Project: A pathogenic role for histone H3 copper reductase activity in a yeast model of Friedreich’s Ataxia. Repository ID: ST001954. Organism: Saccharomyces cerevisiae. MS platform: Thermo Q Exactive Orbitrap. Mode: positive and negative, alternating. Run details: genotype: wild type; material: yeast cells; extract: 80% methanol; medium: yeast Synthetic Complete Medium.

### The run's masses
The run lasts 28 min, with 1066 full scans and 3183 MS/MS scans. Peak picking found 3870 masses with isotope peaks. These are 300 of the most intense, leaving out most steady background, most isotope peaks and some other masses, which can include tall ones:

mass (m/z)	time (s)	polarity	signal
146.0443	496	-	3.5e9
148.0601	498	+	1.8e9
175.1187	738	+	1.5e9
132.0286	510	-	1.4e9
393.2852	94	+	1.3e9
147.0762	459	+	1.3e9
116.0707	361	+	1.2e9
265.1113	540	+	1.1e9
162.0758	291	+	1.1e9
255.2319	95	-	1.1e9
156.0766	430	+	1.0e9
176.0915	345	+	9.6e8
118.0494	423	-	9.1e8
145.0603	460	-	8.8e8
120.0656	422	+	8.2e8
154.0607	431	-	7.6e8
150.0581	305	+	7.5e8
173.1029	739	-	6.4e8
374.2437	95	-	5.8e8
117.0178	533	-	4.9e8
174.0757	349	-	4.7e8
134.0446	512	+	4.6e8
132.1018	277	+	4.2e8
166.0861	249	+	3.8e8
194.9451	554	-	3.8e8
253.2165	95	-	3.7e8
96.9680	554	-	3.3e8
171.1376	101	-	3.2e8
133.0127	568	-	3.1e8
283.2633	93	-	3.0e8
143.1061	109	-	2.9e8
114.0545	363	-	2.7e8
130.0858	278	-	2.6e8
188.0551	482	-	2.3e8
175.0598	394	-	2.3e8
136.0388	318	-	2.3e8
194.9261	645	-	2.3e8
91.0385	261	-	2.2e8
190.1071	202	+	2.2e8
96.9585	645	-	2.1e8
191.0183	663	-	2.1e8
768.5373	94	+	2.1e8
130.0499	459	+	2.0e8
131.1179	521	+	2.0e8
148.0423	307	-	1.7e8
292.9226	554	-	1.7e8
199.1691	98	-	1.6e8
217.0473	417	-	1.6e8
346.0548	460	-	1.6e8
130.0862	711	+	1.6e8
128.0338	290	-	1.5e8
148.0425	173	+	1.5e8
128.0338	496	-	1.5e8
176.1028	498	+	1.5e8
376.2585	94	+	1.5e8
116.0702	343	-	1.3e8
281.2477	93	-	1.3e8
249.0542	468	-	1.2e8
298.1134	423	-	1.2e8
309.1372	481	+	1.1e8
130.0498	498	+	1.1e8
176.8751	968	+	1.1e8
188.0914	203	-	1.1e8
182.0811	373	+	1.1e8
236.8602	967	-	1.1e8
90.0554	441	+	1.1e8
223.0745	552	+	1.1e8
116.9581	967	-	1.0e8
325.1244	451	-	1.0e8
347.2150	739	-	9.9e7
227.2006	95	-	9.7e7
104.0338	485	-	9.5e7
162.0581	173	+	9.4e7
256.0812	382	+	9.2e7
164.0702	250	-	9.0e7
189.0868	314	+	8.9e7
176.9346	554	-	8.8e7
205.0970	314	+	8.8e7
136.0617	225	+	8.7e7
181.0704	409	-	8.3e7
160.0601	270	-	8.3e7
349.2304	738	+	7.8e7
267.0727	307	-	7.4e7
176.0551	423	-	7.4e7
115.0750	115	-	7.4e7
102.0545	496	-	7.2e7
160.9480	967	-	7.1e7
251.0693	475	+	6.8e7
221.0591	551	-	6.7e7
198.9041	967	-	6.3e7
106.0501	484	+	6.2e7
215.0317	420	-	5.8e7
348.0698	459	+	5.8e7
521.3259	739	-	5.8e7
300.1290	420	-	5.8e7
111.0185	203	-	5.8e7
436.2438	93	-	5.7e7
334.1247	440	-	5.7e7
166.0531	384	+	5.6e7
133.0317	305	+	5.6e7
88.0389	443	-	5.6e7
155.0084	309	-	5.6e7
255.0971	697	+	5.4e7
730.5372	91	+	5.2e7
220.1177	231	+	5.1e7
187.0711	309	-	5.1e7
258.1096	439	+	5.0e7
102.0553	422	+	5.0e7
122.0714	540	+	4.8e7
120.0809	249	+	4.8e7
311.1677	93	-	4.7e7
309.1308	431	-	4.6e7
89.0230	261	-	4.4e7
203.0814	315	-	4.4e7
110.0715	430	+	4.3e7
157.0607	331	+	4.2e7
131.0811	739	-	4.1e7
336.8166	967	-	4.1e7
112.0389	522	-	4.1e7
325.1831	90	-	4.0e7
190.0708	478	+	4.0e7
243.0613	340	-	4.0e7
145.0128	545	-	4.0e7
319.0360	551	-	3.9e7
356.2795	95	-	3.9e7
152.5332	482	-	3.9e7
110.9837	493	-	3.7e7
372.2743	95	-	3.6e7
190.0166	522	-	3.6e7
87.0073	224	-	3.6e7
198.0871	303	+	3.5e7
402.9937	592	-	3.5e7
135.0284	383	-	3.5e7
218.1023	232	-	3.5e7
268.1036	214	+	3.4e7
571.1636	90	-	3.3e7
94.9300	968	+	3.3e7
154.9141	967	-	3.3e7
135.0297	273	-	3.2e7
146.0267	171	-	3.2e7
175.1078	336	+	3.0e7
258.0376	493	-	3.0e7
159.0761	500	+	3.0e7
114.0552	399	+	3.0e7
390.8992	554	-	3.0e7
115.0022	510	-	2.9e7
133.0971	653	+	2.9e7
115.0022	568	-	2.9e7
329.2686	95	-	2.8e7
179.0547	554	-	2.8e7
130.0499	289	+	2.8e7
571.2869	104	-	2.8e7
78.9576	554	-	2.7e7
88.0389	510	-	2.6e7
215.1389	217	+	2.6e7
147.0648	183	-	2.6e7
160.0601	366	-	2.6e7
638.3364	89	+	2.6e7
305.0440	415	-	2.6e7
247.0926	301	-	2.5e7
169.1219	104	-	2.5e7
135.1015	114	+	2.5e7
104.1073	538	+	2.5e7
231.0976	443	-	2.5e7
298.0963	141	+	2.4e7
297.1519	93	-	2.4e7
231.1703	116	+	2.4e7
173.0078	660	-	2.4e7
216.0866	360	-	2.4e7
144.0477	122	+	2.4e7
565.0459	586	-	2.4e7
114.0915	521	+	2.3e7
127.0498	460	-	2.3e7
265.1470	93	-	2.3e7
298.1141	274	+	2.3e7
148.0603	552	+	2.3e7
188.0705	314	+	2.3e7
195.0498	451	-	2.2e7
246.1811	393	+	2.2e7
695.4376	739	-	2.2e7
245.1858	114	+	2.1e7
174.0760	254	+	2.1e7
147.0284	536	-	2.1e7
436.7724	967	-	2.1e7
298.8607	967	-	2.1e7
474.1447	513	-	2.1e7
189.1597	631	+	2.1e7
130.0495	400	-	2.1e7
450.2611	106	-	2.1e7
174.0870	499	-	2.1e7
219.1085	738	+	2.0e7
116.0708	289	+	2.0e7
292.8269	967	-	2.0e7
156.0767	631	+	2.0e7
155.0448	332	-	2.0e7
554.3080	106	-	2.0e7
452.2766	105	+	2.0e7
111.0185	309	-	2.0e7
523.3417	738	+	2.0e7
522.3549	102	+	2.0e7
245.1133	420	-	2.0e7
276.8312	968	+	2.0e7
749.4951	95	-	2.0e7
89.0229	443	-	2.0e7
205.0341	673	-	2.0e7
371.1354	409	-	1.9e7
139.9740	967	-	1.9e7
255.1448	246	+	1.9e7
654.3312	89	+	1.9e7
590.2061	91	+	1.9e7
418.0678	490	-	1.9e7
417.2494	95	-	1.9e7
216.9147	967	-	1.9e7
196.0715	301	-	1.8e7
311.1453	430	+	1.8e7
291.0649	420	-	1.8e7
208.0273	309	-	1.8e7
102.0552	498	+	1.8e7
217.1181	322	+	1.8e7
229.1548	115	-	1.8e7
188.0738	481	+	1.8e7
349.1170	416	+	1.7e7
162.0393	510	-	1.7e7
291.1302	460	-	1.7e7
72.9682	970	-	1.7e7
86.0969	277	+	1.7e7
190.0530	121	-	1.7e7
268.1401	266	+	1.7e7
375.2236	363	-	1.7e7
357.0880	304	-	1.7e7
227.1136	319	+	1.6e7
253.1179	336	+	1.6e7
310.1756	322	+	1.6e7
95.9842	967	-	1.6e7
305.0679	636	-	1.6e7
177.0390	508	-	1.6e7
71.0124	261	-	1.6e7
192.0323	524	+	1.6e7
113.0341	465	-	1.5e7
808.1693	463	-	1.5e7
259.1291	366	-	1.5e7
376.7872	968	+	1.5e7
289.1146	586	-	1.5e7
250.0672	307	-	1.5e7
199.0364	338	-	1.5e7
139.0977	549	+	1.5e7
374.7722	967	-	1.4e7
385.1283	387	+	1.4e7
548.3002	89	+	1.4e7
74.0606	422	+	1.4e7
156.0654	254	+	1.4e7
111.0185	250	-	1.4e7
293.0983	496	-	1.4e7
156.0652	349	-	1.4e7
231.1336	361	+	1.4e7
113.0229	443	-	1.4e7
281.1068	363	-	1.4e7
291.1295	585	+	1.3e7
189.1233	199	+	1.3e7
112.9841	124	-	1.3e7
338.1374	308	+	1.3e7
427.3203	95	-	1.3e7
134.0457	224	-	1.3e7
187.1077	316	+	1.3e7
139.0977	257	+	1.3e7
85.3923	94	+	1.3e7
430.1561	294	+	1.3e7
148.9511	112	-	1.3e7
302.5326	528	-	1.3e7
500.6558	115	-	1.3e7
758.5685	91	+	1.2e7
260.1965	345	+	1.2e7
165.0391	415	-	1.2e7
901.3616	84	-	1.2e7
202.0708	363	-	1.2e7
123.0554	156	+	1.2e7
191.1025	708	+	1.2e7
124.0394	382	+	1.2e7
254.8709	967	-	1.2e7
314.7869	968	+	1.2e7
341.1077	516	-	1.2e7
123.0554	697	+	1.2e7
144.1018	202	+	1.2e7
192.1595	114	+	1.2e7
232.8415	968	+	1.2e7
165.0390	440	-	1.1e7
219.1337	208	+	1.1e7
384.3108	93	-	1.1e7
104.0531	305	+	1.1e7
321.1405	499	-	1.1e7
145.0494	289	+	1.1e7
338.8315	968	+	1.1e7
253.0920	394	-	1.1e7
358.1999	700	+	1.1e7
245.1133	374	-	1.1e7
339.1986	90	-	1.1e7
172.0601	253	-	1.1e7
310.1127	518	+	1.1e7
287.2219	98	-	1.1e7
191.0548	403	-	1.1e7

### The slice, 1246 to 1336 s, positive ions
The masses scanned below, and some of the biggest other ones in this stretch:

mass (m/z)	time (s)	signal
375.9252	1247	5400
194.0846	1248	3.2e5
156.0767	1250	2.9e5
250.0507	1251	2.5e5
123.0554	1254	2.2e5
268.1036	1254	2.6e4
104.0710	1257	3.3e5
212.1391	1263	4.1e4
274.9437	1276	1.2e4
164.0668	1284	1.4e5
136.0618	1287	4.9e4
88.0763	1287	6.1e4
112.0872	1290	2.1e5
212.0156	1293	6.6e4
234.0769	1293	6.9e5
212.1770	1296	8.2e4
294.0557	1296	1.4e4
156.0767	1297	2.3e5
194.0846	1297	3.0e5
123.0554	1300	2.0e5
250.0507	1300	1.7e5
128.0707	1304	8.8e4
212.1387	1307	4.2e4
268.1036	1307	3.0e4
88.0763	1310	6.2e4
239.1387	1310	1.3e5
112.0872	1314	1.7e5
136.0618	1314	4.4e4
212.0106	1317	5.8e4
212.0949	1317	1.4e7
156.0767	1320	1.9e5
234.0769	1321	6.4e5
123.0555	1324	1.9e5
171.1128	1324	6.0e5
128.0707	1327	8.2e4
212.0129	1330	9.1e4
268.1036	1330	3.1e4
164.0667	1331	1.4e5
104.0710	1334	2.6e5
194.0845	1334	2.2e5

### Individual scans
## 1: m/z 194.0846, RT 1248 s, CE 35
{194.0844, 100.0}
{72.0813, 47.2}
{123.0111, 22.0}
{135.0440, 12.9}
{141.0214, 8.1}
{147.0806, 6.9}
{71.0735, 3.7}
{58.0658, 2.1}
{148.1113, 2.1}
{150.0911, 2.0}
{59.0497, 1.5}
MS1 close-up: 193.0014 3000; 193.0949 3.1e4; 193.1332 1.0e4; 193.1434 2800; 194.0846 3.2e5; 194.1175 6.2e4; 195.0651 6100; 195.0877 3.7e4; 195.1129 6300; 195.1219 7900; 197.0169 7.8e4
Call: [M+H-H2O]+ of C7H17NO4S; a weak lead is 3-[2-hydroxypropyl(methyl)amino]propane-1-sulfonic acid, CC(O)CN(C)CCCS(=O)(=O)O or something close to it.
Peak assignments: 58.0658 C3H8N+; 72.0813 C4H10N+; 123.0111 C3H7O3S+; 194.0844 C7H16NO3S+ precursor
Ranked candidates for C7H17NO4S [M+H-H2O]+: 3-[2-hydroxypropyl(methyl)amino]propane-1-sulfonic acid, CC(O)CN(C)CCCS(=O)(=O)O, p=0.27; C[N+](C)(CCO)CCCS(=O)(=O)[O-], p=0.03; other, p=0.70

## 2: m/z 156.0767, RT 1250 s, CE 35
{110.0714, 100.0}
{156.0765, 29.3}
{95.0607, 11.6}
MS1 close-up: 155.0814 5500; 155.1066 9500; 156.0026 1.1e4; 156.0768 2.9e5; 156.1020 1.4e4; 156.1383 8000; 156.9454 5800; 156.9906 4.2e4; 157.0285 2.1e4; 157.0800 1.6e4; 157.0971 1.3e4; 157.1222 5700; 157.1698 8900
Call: [M+H]+ of C6H9N3O2; a weak lead is histidine, NC(Cc1c[nH]cn1)C(=O)O or something close to it. Class: Carboxylic acids and derivatives.
Peak assignments: 95.0607 C5H7N2+; 110.0714 C5H8N3+; 156.0765 C6H10N3O2+ precursor
Ranked candidates for C6H9N3O2 [M+H]+: histidine, NC(Cc1c[nH]cn1)C(=O)O, p=0.47; other, p=0.53

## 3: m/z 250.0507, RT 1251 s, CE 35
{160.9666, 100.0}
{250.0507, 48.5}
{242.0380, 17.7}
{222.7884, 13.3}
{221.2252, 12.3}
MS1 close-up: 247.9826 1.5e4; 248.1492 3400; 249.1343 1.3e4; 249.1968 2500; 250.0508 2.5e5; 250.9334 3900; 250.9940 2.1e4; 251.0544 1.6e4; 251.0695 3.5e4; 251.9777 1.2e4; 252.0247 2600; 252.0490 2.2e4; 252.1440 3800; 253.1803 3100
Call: Reads as inorganic or metal-containing ion.

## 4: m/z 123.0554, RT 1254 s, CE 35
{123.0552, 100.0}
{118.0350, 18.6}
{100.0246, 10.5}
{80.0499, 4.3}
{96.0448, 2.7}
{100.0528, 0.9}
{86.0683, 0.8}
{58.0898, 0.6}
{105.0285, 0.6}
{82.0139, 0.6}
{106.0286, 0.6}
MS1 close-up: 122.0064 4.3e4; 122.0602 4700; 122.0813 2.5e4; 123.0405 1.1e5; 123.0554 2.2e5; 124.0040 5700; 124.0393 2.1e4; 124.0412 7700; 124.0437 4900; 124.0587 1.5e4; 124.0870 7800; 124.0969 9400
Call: Ion formula probably C6H7N2O+. The call may need more than this one scan.

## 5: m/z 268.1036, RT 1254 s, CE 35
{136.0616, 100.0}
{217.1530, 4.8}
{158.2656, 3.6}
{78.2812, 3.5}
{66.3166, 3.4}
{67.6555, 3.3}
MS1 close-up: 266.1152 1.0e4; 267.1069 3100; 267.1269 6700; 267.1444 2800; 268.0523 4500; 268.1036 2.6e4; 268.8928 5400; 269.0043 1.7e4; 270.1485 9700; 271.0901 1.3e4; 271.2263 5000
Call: The ion is C10H14N5O4+. This scan alone may not settle the call.
Peak assignments: 136.0616 C5H6N5+

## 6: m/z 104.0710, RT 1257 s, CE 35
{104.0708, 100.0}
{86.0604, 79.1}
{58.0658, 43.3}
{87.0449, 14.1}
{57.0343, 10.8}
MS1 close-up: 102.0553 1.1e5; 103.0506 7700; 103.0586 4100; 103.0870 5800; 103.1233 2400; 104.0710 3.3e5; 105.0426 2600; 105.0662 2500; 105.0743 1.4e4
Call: Tentatively 3-aminoisobutanoic acid, CC(CN)C(=O)O (C4H9NO2, [M+H]+).
Peak assignments: 57.0343 C3H5O+; 58.0658 C3H8N+; 86.0604 C4H8NO+; 87.0449 C4H7O2+; 104.0708 C4H10NO2+ precursor
Ranked candidates for C4H9NO2 [M+H]+: 3-aminoisobutanoic acid, CC(CN)C(=O)O, p=0.68; other, p=0.32

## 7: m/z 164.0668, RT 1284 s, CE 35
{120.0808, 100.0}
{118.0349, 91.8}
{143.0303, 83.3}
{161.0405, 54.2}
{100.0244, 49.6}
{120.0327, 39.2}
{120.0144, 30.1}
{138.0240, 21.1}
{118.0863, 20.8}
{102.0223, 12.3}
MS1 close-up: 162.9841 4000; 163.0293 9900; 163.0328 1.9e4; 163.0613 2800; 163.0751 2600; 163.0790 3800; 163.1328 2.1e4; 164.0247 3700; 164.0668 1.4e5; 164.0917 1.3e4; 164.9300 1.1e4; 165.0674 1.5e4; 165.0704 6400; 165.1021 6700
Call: Formula: undetermined. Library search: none.

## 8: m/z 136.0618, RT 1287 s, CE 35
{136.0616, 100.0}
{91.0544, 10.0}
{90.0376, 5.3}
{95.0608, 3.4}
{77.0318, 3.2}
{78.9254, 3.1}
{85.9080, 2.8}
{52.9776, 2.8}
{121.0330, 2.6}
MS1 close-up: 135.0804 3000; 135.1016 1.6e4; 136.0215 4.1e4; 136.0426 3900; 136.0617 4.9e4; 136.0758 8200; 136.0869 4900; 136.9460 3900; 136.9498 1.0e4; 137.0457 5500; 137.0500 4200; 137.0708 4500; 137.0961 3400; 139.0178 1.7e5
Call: Ion formula probably C5H6N5+. This scan alone may not settle the call. The spectrum may be mixed.

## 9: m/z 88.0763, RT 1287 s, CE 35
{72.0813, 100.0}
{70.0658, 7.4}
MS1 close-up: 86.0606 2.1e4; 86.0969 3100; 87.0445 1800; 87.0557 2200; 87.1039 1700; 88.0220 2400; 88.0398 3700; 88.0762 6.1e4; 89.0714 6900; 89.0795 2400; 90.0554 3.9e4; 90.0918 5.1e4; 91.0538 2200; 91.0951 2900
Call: The ion is C4H10NO+.

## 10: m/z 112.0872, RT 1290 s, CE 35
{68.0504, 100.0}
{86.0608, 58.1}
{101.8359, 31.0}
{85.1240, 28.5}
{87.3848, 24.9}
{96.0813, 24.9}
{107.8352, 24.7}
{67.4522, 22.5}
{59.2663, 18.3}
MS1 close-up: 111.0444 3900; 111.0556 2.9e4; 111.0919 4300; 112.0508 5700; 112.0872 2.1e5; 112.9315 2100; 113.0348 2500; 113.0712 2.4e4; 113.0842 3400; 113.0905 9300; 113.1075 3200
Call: C5H10N3+; most likely C5H9N3 as [M+H]+. No structure assigned. Some main peaks are unassigned, so the spectrum may be mixed.

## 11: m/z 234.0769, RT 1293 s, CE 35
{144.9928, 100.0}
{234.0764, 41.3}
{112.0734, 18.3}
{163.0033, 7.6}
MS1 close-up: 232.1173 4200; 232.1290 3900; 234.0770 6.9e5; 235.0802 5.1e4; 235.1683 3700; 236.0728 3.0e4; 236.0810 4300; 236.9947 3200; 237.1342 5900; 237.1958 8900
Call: C7H17NNaO4S+; most likely C7H17NO4S as [M+Na]+. No structure assigned. Class: Organic sulfonic acids and derivatives.
Peak assignments: 112.0734 C4H11NNaO+; 144.9928 C3H6NaO3S+; 163.0033 C3H8NaO4S+; 234.0764 C7H17NNaO4S+ precursor
Ranked candidates for C7H17NO4S [M+Na]+: C[N+](C)(CCO)CCCS(=O)(=O)[O-], p=0.33; other, p=0.67

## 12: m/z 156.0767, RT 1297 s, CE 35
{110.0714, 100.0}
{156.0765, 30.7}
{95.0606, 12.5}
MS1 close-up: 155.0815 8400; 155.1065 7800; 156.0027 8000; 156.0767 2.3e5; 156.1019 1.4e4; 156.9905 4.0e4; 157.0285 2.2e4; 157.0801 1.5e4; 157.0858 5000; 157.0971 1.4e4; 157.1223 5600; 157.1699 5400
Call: [M+H]+ of C6H9N3O2; probably histidine, NC(Cc1c[nH]cn1)C(=O)O or a near isomer.
Peak assignments: 95.0606 C5H7N2+; 110.0714 C5H8N3+; 156.0765 C6H10N3O2+ precursor
Ranked candidates for C6H9N3O2 [M+H]+: histidine, NC(Cc1c[nH]cn1)C(=O)O, p=0.49; other, p=0.51

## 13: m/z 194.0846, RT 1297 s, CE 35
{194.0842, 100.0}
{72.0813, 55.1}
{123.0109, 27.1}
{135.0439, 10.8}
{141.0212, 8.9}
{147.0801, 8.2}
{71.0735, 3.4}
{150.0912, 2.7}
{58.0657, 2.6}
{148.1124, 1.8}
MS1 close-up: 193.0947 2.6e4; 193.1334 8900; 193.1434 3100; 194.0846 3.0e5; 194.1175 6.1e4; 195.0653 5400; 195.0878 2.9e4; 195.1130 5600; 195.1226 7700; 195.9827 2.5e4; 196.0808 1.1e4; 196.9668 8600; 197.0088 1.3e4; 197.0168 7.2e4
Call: [M+H-H2O]+ of C7H17NO4S; a weak lead is 3-[2-hydroxypropyl(methyl)amino]propane-1-sulfonic acid, CC(O)CN(C)CCCS(=O)(=O)O or something close to it.
Peak assignments: 58.0657 C3H8N+; 72.0813 C4H10N+; 123.0109 C3H7O3S+; 194.0842 C7H16NO3S+ precursor
Ranked candidates for C7H17NO4S [M+H-H2O]+: 3-[2-hydroxypropyl(methyl)amino]propane-1-sulfonic acid, CC(O)CN(C)CCCS(=O)(=O)O, p=0.27; C[N+](C)(CCO)CCCS(=O)(=O)[O-], p=0.03; other, p=0.70

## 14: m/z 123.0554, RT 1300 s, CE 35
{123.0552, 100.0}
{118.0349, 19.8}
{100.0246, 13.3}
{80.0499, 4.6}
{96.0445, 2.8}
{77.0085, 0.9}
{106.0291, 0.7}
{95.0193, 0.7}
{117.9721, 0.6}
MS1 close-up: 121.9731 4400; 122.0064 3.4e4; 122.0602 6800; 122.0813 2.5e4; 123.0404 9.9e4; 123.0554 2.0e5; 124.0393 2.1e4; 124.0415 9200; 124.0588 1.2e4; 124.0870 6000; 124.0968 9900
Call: Ion formula probably C6H7N2O+. The call may need more than this one scan.

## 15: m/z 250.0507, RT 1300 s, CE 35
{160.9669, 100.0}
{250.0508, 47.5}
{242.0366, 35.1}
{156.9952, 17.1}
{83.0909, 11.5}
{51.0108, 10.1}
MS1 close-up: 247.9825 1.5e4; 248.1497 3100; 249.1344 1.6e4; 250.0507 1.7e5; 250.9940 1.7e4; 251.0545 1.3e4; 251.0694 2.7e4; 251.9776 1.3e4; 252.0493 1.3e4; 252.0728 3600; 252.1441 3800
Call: The ion is C7H17KNO4S+. Another ion of the same compound would help confirm this.
Peak assignments: 51.0108 C3HN+•; 160.9669 C3H6KO3S+; 250.0508 C7H17KNO4S+ precursor

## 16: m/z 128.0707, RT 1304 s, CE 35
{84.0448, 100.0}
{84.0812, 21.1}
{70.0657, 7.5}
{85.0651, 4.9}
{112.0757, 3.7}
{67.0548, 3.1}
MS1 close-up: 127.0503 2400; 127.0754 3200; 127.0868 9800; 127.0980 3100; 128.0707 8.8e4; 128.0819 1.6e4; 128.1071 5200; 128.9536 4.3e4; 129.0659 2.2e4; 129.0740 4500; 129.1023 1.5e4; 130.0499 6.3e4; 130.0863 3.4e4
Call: The ion is C6H10NO2+.
Peak assignments: 70.0657 C4H8N+; 84.0448 C4H6NO+; 84.0812 C5H10N+; 85.0651 C5H9O+

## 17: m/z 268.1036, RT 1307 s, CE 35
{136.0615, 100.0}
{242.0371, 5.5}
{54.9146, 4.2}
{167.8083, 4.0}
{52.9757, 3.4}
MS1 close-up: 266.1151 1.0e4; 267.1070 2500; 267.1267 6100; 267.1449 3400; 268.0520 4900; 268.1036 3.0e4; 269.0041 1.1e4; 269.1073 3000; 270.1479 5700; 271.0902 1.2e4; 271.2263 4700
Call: The ion is C10H14N5O4+.
Peak assignments: 136.0615 C5H6N5+
Ranked candidates for C10H13N5O4 [M+H]+: Adenosine, Nc1ncnc2c1ncn2C1OC(CO)C(O)C1O, p=0.27; 2-(hydroxymethyl)-5-(2-imino-1H-purin-9-yl)oxolane-3,4-diol, N=c1nc2c(c[nH]1)ncn2C1OC(CO)C(O)C1O, p=0.04; other, p=0.69

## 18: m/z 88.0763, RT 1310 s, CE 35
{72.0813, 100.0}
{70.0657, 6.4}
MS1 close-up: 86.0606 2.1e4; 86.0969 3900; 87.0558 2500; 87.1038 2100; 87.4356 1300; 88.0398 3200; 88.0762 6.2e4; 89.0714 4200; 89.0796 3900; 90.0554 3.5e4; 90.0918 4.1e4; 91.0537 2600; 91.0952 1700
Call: Ion formula probably C4H10NO+.

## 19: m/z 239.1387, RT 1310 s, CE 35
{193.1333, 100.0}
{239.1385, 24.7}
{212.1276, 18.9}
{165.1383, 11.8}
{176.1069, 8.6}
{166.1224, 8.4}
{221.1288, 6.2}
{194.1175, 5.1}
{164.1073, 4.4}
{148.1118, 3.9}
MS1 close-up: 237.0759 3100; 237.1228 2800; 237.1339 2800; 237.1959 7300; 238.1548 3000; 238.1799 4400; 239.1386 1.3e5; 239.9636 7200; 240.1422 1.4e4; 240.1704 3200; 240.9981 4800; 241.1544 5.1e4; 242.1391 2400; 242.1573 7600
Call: The ion is C12H19N2O3+.
Peak assignments: 164.1073 C10H14NO+; 165.1383 C10H17N2+; 166.1224 C10H16NO+; 176.1069 C11H14NO+; 193.1333 C11H17N2O+; 194.1175 C11H16NO2+; 212.1276 C11H18NO3+; 221.1288 C12H17N2O2+; 239.1385 C12H19N2O3+ precursor
Ranked candidates for C12H18N2O3 [M+H]+: O=C(O)C1C2CNCC(C2)C2CCCC(=O)N21, p=0.04; 2-amino-6-(2-formyl-5-methylpyrrol-1-yl)hexanoic acid, Cc1ccc(C=O)n1CCCCC(N)C(=O)O (in silico), p=0.04; O=C(O)C1CC2(CN1)CC1(CCCC1)NC2=O, p=0.03; other, p=0.89

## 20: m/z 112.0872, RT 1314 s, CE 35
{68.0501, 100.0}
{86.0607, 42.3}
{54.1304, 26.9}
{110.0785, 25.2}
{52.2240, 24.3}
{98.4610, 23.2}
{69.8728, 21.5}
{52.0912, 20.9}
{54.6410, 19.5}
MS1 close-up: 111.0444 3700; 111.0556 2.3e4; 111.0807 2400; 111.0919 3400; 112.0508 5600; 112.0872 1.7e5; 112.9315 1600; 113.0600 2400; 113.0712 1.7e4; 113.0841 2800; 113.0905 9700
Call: The ion is C5H10N3+. Some main peaks are unassigned, so the spectrum may be mixed.

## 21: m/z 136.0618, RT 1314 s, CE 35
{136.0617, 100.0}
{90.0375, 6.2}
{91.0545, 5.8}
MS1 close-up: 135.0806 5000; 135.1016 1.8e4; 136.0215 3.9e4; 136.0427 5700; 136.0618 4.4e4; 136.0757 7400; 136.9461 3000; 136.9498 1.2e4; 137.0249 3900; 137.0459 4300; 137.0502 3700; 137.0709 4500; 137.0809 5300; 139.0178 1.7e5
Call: Ion formula probably C5H6N5+. This scan alone may not settle the call. The spectrum may be mixed.

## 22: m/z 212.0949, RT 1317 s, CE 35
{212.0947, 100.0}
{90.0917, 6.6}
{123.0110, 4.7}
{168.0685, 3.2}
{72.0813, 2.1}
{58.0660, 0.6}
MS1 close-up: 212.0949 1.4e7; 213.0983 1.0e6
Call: The ion is C7H18NO4S+.
Peak assignments: 58.0660 C3H8N+; 72.0813 C4H10N+; 90.0917 C4H12NO+; 123.0110 C3H7O3S+; 168.0685 C5H14NO3S+; 212.0947 C7H18NO4S+ precursor

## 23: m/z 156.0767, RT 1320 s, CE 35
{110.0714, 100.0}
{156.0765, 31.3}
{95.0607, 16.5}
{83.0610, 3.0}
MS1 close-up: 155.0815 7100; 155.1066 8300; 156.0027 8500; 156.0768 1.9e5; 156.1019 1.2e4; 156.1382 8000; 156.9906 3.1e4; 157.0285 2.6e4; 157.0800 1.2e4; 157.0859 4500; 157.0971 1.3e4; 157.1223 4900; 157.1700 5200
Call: [M+H]+ of C6H9N3O2; probably histidine, NC(Cc1c[nH]cn1)C(=O)O or a near isomer.
Peak assignments: 95.0607 C5H7N2+; 110.0714 C5H8N3+; 156.0765 C6H10N3O2+ precursor
Ranked candidates for C6H9N3O2 [M+H]+: histidine, NC(Cc1c[nH]cn1)C(=O)O, p=0.48; other, p=0.52

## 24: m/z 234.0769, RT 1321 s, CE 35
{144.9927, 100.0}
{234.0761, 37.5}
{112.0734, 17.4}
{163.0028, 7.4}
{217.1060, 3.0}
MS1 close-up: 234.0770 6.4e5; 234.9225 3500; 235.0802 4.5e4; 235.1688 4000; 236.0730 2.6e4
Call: C7H17NNaO4S+; most likely C7H17NO4S as [M+Na]+. No structure assigned. Class: Organic sulfonic acids and derivatives.
Peak assignments: 112.0734 C4H11NNaO+; 144.9927 C3H6NaO3S+; 163.0028 C3H8NaO4S+; 234.0761 C7H17NNaO4S+ precursor
Ranked candidates for C7H17NO4S [M+Na]+: C[N+](C)(CCO)CCCS(=O)(=O)[O-], p=0.32; other, p=0.68

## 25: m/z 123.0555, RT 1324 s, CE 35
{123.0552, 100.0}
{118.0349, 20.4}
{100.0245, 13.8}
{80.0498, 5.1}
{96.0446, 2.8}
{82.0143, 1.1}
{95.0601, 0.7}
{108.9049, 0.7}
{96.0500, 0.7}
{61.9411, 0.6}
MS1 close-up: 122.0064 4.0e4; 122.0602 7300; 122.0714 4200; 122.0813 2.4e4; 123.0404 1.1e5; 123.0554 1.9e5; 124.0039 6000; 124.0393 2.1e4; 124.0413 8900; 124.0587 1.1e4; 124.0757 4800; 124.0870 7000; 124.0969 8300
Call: Ion formula probably C6H7N2O+. The call may need more than this one scan.

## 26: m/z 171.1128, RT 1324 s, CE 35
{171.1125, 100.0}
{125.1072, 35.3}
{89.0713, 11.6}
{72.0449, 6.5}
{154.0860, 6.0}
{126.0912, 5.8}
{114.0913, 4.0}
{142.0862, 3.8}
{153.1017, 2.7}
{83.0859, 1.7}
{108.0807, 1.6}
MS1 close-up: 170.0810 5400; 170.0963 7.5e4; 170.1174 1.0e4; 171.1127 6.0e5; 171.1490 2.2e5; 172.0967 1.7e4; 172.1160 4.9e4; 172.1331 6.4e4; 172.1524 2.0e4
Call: The ion is C8H15N2O2+.
Peak assignments: 72.0449 C3H6NO+; 83.0859 C6H11+; 89.0713 C3H9N2O+; 108.0807 C7H10N+; 114.0913 C6H12NO+; 125.1072 C7H13N2+; 126.0912 C7H12NO+; 142.0862 C7H12NO2+; 153.1017 C8H13N2O+; 154.0860 C8H12NO2+; 171.1125 C8H15N2O2+ precursor

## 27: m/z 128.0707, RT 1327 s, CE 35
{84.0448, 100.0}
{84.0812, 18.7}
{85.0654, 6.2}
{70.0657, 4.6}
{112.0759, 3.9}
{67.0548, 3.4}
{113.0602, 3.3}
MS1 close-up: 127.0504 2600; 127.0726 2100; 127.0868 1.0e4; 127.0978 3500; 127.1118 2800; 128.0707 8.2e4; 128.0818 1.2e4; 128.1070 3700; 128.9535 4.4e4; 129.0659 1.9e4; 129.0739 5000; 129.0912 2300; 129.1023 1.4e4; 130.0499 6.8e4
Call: The ion is C6H10NO2+.
Peak assignments: 70.0657 C4H8N+; 84.0448 C4H6NO+; 84.0812 C5H10N+; 85.0654 C5H9O+

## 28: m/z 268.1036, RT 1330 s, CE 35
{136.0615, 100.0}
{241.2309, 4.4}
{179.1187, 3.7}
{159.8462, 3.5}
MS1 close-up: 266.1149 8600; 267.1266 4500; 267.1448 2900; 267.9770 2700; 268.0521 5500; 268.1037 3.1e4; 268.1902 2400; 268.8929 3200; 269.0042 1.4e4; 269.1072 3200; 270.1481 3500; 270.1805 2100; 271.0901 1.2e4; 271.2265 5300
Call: The ion is C10H14N5O4+.
Peak assignments: 136.0615 C5H6N5+
Ranked candidates for C10H13N5O4 [M+H]+: Adenosine, Nc1ncnc2c1ncn2C1OC(CO)C(O)C1O, p=0.27; other, p=0.73

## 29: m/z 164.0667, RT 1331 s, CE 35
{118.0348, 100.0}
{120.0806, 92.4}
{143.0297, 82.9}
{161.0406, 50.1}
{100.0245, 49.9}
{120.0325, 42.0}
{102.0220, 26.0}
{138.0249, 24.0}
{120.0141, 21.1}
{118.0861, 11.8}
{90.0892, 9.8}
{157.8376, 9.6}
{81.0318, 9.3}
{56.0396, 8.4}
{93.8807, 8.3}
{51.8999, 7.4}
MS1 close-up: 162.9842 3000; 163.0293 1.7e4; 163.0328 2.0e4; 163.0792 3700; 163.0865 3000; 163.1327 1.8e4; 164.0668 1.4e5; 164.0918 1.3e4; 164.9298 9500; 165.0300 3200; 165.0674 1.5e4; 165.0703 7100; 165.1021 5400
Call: Formula: undetermined. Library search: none.

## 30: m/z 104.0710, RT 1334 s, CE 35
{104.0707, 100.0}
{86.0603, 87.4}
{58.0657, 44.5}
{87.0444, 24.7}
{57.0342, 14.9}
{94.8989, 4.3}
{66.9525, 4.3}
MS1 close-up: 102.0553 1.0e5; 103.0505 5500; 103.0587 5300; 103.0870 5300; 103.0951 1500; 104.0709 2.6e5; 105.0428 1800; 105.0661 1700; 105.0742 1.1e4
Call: [M+H]+ of C4H9NO2; a weak lead is 3-aminoisobutanoic acid, CC(CN)C(=O)O or something close to it.
Peak assignments: 57.0342 C3H5O+; 58.0657 C3H8N+; 86.0603 C4H8NO+; 87.0444 C4H7O2+; 104.0707 C4H10NO2+ precursor
Ranked candidates for C4H9NO2 [M+H]+: 3-aminoisobutanoic acid, CC(CN)C(=O)O, p=0.39; other, p=0.61

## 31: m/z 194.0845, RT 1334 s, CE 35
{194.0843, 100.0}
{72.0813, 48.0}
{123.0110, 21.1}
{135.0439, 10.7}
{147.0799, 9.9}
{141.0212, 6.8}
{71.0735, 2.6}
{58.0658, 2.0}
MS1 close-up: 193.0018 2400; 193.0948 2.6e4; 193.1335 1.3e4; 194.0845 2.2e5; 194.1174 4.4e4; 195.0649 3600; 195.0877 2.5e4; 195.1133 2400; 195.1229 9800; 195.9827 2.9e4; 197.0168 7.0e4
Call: [M+H-H2O]+ of C7H17NO4S; a weak lead is 3-[2-hydroxypropyl(methyl)amino]propane-1-sulfonic acid, CC(O)CN(C)CCCS(=O)(=O)O or something close to it.
Peak assignments: 58.0658 C3H8N+; 72.0813 C4H10N+; 123.0110 C3H7O3S+; 194.0843 C7H16NO3S+ precursor
Ranked candidates for C7H17NO4S [M+H-H2O]+: 3-[2-hydroxypropyl(methyl)amino]propane-1-sulfonic acid, CC(O)CN(C)CCCS(=O)(=O)O, p=0.27; C[N+](C)(CCO)CCCS(=O)(=O)[O-], p=0.03; other, p=0.70

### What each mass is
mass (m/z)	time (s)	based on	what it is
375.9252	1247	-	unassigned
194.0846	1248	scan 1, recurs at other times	tentatively 3-[2-hydroxypropyl(methyl)amino]propane-1-sulfonic acid or an isomer, C7H17NO4S [M+H-H2O]+, usually a lab contaminant (perhaps background, or a peak's tail)
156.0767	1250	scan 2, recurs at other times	tentatively histidine or an isomer, C6H9N3O2 [M+H]+ (perhaps background, or a peak's tail)
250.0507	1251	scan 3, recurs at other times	probably an inorganic or metal-containing ion (perhaps background, or a peak's tail)
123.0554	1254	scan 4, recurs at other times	tentatively C6H7N2O+ (perhaps background, or a peak's tail)
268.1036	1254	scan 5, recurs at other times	probably C10H14N5O4+ (perhaps background, or a peak's tail)
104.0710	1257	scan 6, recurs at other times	tentatively 3-aminoisobutanoic acid, C4H9NO2 [M+H]+ (perhaps background, or a peak's tail)
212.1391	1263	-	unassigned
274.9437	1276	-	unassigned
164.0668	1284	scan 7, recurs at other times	unassigned (perhaps background, or a peak's tail)
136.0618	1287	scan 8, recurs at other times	tentatively C5H6N5+ (the spectrum may be mixed) (perhaps background, or a peak's tail)
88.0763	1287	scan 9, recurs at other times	probably C4H10NO+ (perhaps background, or a peak's tail)
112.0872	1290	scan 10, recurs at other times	probably C5H9N3 [M+H]+ (the spectrum may be mixed) (perhaps background, or a peak's tail)
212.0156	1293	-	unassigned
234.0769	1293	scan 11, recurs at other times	probably C7H17NO4S [M+Na]+ (perhaps background, or a peak's tail)
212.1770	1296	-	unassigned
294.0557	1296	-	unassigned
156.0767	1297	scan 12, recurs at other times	likely histidine or an isomer, C6H9N3O2 [M+H]+ (perhaps background, or a peak's tail)
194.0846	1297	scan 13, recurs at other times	tentatively 3-[2-hydroxypropyl(methyl)amino]propane-1-sulfonic acid or an isomer, C7H17NO4S [M+H-H2O]+, usually a lab contaminant (perhaps background, or a peak's tail)
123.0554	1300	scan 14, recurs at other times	tentatively C6H7N2O+ (perhaps background, or a peak's tail)
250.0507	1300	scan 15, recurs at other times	probably C7H17KNO4S+ (perhaps background, or a peak's tail)
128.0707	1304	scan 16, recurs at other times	C6H10NO2+ (perhaps background, or a peak's tail)
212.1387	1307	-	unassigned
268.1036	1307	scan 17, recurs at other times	C10H14N5O4+ (perhaps background, or a peak's tail)
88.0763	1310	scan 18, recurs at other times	tentatively C4H10NO+ (perhaps background, or a peak's tail)
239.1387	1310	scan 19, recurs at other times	C12H19N2O3+ (perhaps background, or a peak's tail)
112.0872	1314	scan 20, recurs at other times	probably C5H10N3+ (the spectrum may be mixed) (perhaps background, or a peak's tail)
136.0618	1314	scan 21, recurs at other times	tentatively C5H6N5+ (the spectrum may be mixed) (perhaps background, or a peak's tail)
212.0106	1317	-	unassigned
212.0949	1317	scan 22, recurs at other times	C7H18NO4S+ (perhaps background, or a peak's tail)
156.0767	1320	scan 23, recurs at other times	likely histidine or an isomer, C6H9N3O2 [M+H]+ (perhaps background, or a peak's tail)
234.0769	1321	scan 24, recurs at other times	probably C7H17NO4S [M+Na]+ (perhaps background, or a peak's tail)
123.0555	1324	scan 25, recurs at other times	tentatively C6H7N2O+ (perhaps background, or a peak's tail)
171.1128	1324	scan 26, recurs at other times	C8H15N2O2+ (perhaps background, or a peak's tail)
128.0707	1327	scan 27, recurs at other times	C6H10NO2+ (perhaps background, or a peak's tail)
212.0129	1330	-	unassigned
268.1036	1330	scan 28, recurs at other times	C10H14N5O4+ (perhaps background, or a peak's tail)
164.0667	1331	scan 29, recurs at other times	unassigned (perhaps background, or a peak's tail)
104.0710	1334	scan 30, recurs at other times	tentatively 3-aminoisobutanoic acid or an isomer, C4H9NO2 [M+H]+ (perhaps background, or a peak's tail)
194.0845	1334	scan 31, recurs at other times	tentatively 3-[2-hydroxypropyl(methyl)amino]propane-1-sulfonic acid or an isomer, C7H17NO4S [M+H-H2O]+, usually a lab contaminant (perhaps background, or a peak's tail)